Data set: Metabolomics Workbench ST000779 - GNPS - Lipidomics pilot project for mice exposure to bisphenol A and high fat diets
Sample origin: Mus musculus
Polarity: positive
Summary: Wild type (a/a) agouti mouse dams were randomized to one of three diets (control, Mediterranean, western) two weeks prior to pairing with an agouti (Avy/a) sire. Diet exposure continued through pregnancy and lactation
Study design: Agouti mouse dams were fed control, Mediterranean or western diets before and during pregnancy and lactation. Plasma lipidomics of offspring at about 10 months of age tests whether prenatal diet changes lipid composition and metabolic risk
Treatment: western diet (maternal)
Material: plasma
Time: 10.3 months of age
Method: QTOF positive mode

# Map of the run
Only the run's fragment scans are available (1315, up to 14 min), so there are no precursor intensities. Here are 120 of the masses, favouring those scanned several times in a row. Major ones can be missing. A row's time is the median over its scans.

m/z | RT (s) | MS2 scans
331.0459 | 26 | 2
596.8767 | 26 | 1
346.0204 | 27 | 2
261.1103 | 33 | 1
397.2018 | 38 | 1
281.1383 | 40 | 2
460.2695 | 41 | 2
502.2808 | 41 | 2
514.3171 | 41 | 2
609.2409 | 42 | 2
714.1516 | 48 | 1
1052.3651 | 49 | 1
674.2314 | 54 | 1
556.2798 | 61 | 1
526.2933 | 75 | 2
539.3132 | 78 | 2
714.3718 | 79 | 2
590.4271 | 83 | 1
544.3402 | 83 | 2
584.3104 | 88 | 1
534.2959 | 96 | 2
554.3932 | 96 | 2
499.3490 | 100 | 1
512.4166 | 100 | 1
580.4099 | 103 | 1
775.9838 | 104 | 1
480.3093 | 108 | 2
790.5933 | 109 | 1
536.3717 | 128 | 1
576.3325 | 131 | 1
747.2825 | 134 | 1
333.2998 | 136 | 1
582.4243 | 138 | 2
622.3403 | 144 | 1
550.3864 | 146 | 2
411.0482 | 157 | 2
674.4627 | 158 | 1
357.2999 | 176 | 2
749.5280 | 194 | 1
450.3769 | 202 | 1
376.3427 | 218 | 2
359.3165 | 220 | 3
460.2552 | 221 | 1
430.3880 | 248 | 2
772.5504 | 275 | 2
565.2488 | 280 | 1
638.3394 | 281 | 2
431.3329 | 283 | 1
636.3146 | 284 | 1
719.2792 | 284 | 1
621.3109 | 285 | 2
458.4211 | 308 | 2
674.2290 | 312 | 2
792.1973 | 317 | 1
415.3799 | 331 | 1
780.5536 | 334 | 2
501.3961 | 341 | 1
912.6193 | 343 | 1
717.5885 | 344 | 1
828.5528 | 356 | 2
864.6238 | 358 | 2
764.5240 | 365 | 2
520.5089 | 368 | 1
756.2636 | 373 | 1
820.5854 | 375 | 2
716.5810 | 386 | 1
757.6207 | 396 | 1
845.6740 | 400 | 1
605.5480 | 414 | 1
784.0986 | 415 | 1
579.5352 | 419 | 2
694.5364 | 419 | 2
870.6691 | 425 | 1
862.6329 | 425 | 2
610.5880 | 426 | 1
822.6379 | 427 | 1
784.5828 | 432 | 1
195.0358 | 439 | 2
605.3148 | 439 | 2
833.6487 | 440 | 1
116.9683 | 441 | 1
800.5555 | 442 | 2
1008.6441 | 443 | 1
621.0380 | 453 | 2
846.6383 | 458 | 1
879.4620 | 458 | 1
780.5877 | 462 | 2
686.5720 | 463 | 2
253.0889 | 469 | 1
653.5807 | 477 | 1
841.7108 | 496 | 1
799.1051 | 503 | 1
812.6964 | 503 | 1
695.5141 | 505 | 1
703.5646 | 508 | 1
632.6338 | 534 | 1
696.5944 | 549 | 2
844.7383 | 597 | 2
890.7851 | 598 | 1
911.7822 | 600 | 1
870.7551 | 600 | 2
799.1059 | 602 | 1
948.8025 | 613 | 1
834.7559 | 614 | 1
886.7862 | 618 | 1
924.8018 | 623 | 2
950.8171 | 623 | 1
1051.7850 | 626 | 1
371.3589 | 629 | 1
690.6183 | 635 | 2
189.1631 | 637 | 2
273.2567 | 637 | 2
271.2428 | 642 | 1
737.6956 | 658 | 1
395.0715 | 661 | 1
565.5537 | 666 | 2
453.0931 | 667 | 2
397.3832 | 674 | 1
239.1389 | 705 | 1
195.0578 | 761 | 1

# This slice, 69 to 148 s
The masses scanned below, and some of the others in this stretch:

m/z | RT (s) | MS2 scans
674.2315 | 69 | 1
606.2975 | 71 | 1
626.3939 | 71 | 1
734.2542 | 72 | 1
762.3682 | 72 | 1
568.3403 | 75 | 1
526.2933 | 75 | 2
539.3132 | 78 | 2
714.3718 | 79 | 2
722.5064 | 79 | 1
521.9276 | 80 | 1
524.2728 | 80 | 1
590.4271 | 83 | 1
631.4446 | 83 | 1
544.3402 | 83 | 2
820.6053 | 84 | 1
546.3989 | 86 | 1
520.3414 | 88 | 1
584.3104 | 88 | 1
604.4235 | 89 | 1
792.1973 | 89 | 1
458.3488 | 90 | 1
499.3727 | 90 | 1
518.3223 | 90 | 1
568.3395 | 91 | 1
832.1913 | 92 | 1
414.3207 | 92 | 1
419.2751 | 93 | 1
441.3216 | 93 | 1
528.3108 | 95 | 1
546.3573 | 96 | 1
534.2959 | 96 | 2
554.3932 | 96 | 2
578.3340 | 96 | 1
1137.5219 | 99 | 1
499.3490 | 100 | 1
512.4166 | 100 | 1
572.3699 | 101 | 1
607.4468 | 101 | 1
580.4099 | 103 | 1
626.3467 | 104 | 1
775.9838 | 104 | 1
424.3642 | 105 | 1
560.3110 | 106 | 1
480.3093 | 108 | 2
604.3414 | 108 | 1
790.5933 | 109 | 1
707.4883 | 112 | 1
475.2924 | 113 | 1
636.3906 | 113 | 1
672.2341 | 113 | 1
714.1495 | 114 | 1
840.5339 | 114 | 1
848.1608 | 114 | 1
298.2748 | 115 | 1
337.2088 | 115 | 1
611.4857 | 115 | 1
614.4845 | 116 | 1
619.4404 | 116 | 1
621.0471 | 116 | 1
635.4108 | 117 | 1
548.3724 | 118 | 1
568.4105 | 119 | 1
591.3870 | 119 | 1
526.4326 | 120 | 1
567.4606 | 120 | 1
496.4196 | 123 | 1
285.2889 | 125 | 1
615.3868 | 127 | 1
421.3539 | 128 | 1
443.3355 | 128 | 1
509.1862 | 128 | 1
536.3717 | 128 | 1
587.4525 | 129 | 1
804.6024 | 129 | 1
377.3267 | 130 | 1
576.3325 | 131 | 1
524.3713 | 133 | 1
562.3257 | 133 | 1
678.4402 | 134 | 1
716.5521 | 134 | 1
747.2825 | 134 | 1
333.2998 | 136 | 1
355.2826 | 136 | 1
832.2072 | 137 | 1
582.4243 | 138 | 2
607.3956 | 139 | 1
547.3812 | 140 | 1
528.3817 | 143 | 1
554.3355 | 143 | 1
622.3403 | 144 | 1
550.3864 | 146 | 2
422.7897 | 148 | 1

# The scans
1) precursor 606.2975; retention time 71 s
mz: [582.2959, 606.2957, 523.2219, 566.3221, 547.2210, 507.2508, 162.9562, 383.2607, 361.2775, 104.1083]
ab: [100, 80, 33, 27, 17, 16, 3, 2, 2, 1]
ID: Ion formula probably C30H50KNO7P+. This ion alone may not settle the call.

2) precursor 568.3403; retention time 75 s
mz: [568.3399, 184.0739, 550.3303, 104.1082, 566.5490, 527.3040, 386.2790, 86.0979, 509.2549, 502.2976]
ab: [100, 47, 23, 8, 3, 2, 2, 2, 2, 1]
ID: LPC 22:6, C30H50NO7P, [M+H]+; lysophosphatidylcholine by its class-specific fragments. The chain is known only by its carbons and double bonds.
Peak assignments:
  m/z 184.0739 C5H15NO4P+
  m/z 550.3303 C30H49NO6P+ loss of H2O
  m/z 568.3399 C30H51NO7P+ (precursor)

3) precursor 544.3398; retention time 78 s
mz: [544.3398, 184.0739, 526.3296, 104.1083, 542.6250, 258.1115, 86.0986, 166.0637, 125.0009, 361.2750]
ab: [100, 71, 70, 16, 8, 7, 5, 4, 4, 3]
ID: Lipid: LPC 20:4 (C28H50NO7P, [M+H]+). The chain is known only by its carbons and double bonds.
Peak assignments:
  m/z 125.0009 C2H6O4P+
  m/z 166.0637 C5H13NO3P+
  m/z 184.0739 C5H15NO4P+
  m/z 361.2750 C23H37O3+
  m/z 526.3296 C28H49NO6P+ loss of H2O
  m/z 544.3398 C28H51NO7P+ (precursor)

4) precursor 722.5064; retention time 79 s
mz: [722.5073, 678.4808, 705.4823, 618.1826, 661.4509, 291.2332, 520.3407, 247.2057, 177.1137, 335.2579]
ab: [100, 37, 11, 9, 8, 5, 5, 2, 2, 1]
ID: Composition C37H72NO12+; not identified further. (p = 0.92). Class: Phenol ethers.
Peak assignments:
  m/z 247.2057 C17H27O+
  m/z 291.2332 C19H31O2+
  m/z 661.4509 C35H65O11+ loss of C2H7NO
  m/z 678.4808 C35H68NO11+ loss of C2H4O
  m/z 705.4823 C37H69O12+ loss of NH3
  m/z 722.5073 C37H72NO12+ (precursor)

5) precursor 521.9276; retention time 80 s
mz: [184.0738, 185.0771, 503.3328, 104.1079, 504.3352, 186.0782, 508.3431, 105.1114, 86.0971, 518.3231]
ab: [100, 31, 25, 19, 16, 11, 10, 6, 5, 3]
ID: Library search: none. Formula: undetermined. Low-mass fragments fit 104.1079 C5H14NO+, 86.0971 C5H12N+.

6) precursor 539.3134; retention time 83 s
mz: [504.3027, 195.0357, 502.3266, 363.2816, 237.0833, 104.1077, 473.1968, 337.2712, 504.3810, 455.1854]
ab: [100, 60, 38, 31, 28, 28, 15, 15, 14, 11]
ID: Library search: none. Formula: undetermined. Precursor loses C6H8O6 to 363.2816. Low-mass fragments fit 104.1077 C5H14NO+.

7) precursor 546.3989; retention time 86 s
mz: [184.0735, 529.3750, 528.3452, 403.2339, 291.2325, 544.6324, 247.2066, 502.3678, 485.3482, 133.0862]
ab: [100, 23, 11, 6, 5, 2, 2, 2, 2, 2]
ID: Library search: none. Formula: undetermined. Precursor loses NH3 to 529.3750.

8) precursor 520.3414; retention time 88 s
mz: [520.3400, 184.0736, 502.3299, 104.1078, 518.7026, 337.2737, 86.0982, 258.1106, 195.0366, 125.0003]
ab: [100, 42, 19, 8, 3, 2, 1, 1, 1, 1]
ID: Lipid: LPC 18:2 (C26H50NO7P, [M+H]+). The chain is known only by its carbons and double bonds.
Peak assignments:
  m/z 104.1078 C5H14NO+
  m/z 184.0736 C5H15NO4P+
  m/z 337.2737 C21H37O3+
  m/z 502.3299 C26H49NO6P+ loss of H2O
  m/z 520.3400 C26H51NO7P+ (precursor)

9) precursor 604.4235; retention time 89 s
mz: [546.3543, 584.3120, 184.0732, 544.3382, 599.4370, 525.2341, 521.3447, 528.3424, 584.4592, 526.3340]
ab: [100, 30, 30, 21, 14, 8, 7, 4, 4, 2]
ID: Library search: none. Candidate ion formulas, none certain: C35H58NO7+ 0.09.

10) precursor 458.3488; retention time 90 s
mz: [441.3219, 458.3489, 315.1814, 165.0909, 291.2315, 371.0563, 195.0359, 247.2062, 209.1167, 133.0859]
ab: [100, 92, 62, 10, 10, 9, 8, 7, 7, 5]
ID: Ion C25H48NO6+, likely [M+NH4]+ of C25H44O6; structure open. (p = 0.99). Class: Benzene and substituted derivatives.
Peak assignments:
  m/z 165.0909 C10H13O2+
  m/z 209.1167 C12H17O3+
  m/z 247.2062 C17H27O+
  m/z 315.1814 C16H27O6+
  m/z 441.3219 C25H45O6+ loss of NH3
  m/z 458.3489 C25H48NO6+ (precursor)
Possible structures for C25H44O6 [M+NH4]+ (probability):
  CCCCCCC(C)(C)c1ccc(OCCOCCOCCOCCOCCO)cc1, p=0.50
  CCCCCCCCCc1ccc(OCCOCCOCCOCCOCCO)cc1, p=0.06
  CCC(C)CCC(CC)c1ccc(OCCOCCOCCOCCOCCO)cc1, p=0.04
  CCCCCC(C)(CC)c1ccc(OCCOCCOCCOCCOCCO)cc1, p=0.04
  other, p=0.36

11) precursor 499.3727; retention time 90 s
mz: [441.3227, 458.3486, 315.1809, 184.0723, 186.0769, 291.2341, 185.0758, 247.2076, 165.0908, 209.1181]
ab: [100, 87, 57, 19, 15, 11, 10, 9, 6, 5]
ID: Ion formula probably C27H51N2O6+. This ion alone may not settle the call. (p = 0.71).
Peak assignments:
  m/z 165.0908 C10H13O2+
  m/z 186.0769 C8H12NO4+
  m/z 209.1181 C12H17O3+
  m/z 315.1809 C16H27O6+
  m/z 441.3227 C25H45O6+ loss of C2H6N2
  m/z 458.3486 C25H48NO6+ loss of C2H3N

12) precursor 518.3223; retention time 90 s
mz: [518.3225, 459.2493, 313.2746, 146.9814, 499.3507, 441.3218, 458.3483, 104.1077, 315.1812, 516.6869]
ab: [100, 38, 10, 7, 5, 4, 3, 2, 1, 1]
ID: Probably LPC 16:0, C24H50NO7P, as [M+Na]+. (p = 0.77).
Peak assignments:
  m/z 104.1077 C5H14NO+
  m/z 146.9814 C2H5NaO4P+
  m/z 313.2746 C19H37O3+
  m/z 459.2493 C21H41NaO7P+ loss of C3H9N
  m/z 518.3225 C24H50NNaO7P+ (precursor)

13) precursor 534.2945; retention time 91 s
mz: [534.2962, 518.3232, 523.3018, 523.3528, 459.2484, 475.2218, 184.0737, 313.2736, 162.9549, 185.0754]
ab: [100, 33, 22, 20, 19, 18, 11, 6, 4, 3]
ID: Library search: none. Formula: undetermined. Precursor loses C3H9N to 475.2218.

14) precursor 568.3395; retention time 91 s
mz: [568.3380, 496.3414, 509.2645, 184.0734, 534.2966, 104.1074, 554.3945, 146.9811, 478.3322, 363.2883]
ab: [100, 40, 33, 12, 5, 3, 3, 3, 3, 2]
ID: A weak lead: LPC 20:3, C28H52NO7P, [M+Na]+. This ion alone may not settle the call. (p = 0.61).
Peak assignments:
  m/z 104.1074 C5H14NO+
  m/z 146.9811 C2H5NaO4P+
  m/z 478.3322 C24H49NO6P+ loss of C4H3NaO
  m/z 496.3414 C24H51NO7P+ loss of C4HNa
  m/z 509.2645 C25H43NaO7P+ loss of C3H9N
  m/z 568.3380 C28H52NNaO7P+ (precursor)

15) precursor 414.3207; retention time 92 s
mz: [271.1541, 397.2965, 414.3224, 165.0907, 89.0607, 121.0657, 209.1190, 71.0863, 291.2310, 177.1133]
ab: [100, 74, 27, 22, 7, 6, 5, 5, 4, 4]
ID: Composition C23H44NO5+; not identified further. (p = 1.00).
Peak assignments:
  m/z 71.0863 C5H11+
  m/z 121.0657 C8H9O+
  m/z 165.0907 C10H13O2+
  m/z 271.1541 C14H23O5+
  m/z 397.2965 C23H41O5+ loss of NH3
  m/z 414.3224 C23H44NO5+ (precursor)

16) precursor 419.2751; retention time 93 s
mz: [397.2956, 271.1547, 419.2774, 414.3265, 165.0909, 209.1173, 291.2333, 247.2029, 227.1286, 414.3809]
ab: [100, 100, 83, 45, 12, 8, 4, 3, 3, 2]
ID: Ion formula probably C23H40NaO5+. This ion alone may not settle the call.

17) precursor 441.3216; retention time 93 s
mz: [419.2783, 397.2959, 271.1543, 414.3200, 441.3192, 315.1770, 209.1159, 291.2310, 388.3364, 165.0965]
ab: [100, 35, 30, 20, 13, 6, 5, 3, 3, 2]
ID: Appears at about the same time as scan 10, and the two masses fit one molecule, C25H44O6, as [M+NH4]+ there and [M+H]+ here. That would make the ion C25H45O6+.

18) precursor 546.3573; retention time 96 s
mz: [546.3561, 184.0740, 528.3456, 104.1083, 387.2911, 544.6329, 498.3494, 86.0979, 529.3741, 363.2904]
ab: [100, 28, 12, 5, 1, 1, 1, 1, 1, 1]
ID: Elutes with scan 14, and together they fit one molecule, C28H52NO7P, as [M+Na]+ there and [M+H]+ here. lysophosphatidylcholine; LPC 20:3; C28H52NO7P; [M+H]+. The chain is known only by its carbons and double bonds.
Peak assignments:
  m/z 184.0740 C5H15NO4P+
  m/z 387.2911 C25H39O3+
  m/z 528.3456 C28H51NO6P+ loss of H2O
  m/z 546.3561 C28H53NO7P+ (precursor)

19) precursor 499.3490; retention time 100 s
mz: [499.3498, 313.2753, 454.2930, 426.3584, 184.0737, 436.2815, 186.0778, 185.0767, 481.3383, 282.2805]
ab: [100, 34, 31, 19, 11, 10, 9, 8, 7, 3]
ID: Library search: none. Candidate ion formulas, none certain: C25H47N4O6+ 0.30; C28H48N2NaO4+ 0.10. Precursor loses H2O to 481.3383, C2H7N to 454.2930.

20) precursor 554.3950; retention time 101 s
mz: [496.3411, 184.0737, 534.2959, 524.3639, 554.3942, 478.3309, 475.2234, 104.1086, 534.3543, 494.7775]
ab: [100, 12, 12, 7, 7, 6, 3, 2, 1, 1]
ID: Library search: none. Candidate ion formulas, none certain: C33H52N3O4+ 0.11.

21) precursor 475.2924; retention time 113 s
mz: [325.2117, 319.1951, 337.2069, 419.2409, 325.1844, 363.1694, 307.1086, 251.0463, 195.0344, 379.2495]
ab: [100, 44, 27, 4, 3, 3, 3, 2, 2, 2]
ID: Ion formula probably C25H39N4O5+. The call may need more than this one scan. (p = 0.56).
Peak assignments:
  m/z 319.1951 C22H25NO+•
  m/z 325.2117 C17H29N2O4+

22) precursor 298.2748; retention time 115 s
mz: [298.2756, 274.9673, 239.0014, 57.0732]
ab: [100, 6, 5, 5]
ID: Composition C18H36NO2+; not identified further.

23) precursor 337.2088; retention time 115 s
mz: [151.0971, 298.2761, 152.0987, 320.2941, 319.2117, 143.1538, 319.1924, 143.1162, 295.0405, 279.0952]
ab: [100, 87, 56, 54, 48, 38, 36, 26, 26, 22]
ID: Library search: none. Formula: undetermined. Low-mass fragments fit 143.1538 C8H19N2+.

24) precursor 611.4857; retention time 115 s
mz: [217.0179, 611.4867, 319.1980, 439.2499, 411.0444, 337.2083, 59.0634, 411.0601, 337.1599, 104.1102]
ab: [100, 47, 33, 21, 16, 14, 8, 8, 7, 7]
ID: Ion formula probably C31H67N2O9+. This ion alone may not settle the call.

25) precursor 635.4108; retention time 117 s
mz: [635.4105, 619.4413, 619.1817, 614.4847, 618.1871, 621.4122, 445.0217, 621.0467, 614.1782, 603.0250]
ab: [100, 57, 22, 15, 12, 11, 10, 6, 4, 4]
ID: Ion formula probably C31H64KO10+. This ion alone may not settle the call. Some main peaks are unassigned, so the spectrum may be mixed.

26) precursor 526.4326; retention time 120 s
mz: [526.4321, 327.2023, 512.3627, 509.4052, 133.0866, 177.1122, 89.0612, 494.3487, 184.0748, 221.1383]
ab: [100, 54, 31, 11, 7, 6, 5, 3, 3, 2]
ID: Ion C27H60NO8+, likely [M+NH4]+ of C27H56O8; structure open. (p = 0.88).
Peak assignments:
  m/z 327.2023 C14H31O8+
  m/z 509.4052 C27H57O8+ loss of NH3
  m/z 526.4321 C27H60NO8+ (precursor)

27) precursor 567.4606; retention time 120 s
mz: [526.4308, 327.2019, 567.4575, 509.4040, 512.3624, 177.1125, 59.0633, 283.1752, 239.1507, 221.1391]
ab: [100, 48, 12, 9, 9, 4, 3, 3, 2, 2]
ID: Ion formula probably C29H63N2O8+. This ion alone may not settle the call.

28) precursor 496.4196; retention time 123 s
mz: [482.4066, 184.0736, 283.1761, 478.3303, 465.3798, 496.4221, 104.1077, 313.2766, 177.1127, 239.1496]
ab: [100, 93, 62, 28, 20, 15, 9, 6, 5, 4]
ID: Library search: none. Formula: undetermined. Precursor loses CH5N to 465.3798. Low-mass fragments fit 104.1077 C5H14NO+.

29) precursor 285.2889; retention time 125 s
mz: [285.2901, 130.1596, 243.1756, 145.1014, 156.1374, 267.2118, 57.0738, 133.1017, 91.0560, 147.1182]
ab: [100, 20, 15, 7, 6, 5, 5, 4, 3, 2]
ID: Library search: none. Formula: undetermined. Low-mass fragments fit 130.1596 C8H20N+.

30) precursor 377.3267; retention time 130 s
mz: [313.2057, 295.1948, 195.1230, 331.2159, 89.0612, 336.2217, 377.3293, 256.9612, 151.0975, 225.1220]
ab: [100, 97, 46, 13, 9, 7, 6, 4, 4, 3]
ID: Ion formula probably C21H45O5+.

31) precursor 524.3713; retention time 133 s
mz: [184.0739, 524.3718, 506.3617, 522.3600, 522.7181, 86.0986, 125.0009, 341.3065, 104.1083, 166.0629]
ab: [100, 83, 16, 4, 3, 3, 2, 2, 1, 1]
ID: [M+H]+ of LPC 18:0, C26H54NO7P; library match, given at the level the spectrum supports.
Peak assignments:
  m/z 184.0739 C5H15NO4P+
  m/z 506.3617 C26H53NO6P+ loss of H2O
  m/z 524.3718 C26H55NO7P+ (precursor)

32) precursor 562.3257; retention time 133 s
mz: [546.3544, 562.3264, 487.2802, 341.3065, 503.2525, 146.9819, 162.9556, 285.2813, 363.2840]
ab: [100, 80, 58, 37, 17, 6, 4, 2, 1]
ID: Comes out with scan 31, and together they fit one molecule, C26H54NO7P, as [M+H]+ there and [M+K]+ here. So this ion is probably C26H54KNO7P+.

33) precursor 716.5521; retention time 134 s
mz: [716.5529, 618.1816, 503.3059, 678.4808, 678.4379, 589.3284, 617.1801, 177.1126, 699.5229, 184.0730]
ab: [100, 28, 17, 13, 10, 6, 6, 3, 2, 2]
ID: Ion formula probably C36H78NO12+. The call may need more than this one scan.

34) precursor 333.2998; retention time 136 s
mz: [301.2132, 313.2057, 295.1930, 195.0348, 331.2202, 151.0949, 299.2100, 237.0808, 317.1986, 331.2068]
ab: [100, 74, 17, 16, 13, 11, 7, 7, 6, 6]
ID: Ion formula probably C19H41O4+. The call may need more than this one scan. Some main peaks are unassigned, so the spectrum may be mixed.

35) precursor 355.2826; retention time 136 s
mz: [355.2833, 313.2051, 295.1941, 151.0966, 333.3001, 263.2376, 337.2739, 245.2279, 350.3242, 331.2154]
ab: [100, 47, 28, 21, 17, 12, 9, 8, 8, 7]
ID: Ion formula probably C19H40NaO4+.

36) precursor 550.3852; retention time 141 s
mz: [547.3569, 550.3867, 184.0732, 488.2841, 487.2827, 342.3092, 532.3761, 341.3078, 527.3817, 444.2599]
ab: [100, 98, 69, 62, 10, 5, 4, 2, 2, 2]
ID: Ion formula probably C28H57NO7P+. This scan alone may not settle the call.

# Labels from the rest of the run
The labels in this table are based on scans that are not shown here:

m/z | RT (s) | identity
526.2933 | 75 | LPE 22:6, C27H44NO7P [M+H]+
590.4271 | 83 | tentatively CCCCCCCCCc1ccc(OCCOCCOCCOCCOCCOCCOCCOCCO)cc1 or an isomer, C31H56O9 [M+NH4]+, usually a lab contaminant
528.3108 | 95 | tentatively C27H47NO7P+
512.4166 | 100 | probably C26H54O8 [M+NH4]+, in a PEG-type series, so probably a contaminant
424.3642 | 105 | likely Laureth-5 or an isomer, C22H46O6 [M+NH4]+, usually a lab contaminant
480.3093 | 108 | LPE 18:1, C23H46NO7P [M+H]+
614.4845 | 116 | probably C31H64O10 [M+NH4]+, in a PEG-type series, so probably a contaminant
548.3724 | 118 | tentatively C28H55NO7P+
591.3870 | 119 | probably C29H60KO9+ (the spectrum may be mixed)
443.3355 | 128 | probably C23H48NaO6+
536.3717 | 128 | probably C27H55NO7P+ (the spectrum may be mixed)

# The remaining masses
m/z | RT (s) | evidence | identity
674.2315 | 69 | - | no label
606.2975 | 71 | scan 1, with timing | probably [M+K]+ of the molecule that gives 568.3403 (LPC 22:6)
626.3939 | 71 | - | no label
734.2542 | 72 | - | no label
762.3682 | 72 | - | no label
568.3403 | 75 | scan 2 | LPC 22:6, C30H50NO7P [M+H]+
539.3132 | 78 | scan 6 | no label
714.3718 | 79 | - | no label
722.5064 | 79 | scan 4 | C37H72NO12+
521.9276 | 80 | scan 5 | no label
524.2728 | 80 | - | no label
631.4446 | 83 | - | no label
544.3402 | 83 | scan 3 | LPC 20:4, C28H50NO7P [M+H]+
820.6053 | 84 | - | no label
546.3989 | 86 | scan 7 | no label
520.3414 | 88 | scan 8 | LPC 18:2, C26H50NO7P [M+H]+
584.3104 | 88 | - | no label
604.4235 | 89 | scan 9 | no label
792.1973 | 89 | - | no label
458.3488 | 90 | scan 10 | probably C25H44O6 [M+NH4]+
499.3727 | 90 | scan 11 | tentatively C27H51N2O6+
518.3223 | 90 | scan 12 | likely LPC 16:0, C24H50NO7P [M+Na]+
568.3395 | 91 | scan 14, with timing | probably [M+Na]+ of the molecule that gives 546.3573 (LPC 20:3)
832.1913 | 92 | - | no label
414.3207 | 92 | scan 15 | C23H44NO5+
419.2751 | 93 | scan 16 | tentatively C23H40NaO5+
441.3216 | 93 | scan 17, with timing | probably [M+H]+ of the molecule that gives 458.3488 (C25H44O6)
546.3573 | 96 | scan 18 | LPC 20:3, C28H52NO7P [M+H]+
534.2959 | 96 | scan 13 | no label
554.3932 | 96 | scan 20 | no label
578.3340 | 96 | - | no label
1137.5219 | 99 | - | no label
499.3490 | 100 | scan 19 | no label
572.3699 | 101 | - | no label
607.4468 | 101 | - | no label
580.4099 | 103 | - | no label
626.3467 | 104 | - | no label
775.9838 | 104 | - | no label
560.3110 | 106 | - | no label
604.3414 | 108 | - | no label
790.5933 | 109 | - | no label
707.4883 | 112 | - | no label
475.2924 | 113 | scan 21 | tentatively C25H39N4O5+
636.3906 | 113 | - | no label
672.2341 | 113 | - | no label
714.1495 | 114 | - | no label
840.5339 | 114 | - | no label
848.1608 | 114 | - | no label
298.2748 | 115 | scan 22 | probably C18H36NO2+
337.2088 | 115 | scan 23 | no label
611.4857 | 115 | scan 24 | tentatively C31H67N2O9+
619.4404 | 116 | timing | probably [M+Na]+ of the molecule that gives 614.4845 (C31H64O10), in a PEG-type series, so probably a contaminant
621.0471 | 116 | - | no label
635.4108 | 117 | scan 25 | tentatively C31H64KO10+ (the spectrum may be mixed)
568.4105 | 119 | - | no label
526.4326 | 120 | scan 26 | probably C27H56O8 [M+NH4]+, in a PEG-type series, so probably a contaminant
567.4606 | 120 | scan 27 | tentatively C29H63N2O8+
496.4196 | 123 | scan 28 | no label
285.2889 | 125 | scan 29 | no label
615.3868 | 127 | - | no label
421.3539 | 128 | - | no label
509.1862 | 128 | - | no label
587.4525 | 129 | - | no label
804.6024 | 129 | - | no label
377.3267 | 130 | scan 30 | tentatively C21H45O5+
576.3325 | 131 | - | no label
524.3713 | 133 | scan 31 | putatively LPC 18:0, C26H54NO7P [M+H]+
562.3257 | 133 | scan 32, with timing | probably [M+K]+ of the molecule that gives 524.3713 (putatively LPC 18:0)
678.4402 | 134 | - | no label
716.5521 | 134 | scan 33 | tentatively C36H78NO12+
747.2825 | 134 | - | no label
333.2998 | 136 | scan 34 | tentatively C19H41O4+ (the spectrum may be mixed)
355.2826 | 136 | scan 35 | tentatively C19H40NaO4+
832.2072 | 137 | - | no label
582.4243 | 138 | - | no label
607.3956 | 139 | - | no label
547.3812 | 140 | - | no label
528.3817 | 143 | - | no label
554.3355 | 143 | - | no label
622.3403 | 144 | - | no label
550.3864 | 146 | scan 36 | tentatively C28H57NO7P+
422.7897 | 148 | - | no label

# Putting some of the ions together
- At 75 s, 2 masses probably come from one molecule, LPC 22:6 (C30H50NO7P): 568.3403 [M+H]+ and 606.2975 [M+K]+.
- At 90 s, 2 masses probably come from one molecule, C25H44O6: 458.3488 [M+NH4]+ and 441.3216 [M+H]+.
- At 96 s, 2 masses probably come from one molecule, LPC 20:3 (C28H52NO7P): 546.3573 [M+H]+ and 568.3395 [M+Na]+.
- At 116 s, 2 masses probably come from one molecule, C31H64O10, in a PEG-type series, so probably a contaminant: 614.4845 [M+NH4]+ and 619.4404 [M+Na]+.
- At 133 s, 2 masses probably come from one molecule, putatively LPC 18:0 (C26H54NO7P): 524.3713 [M+H]+ and 562.3257 [M+K]+.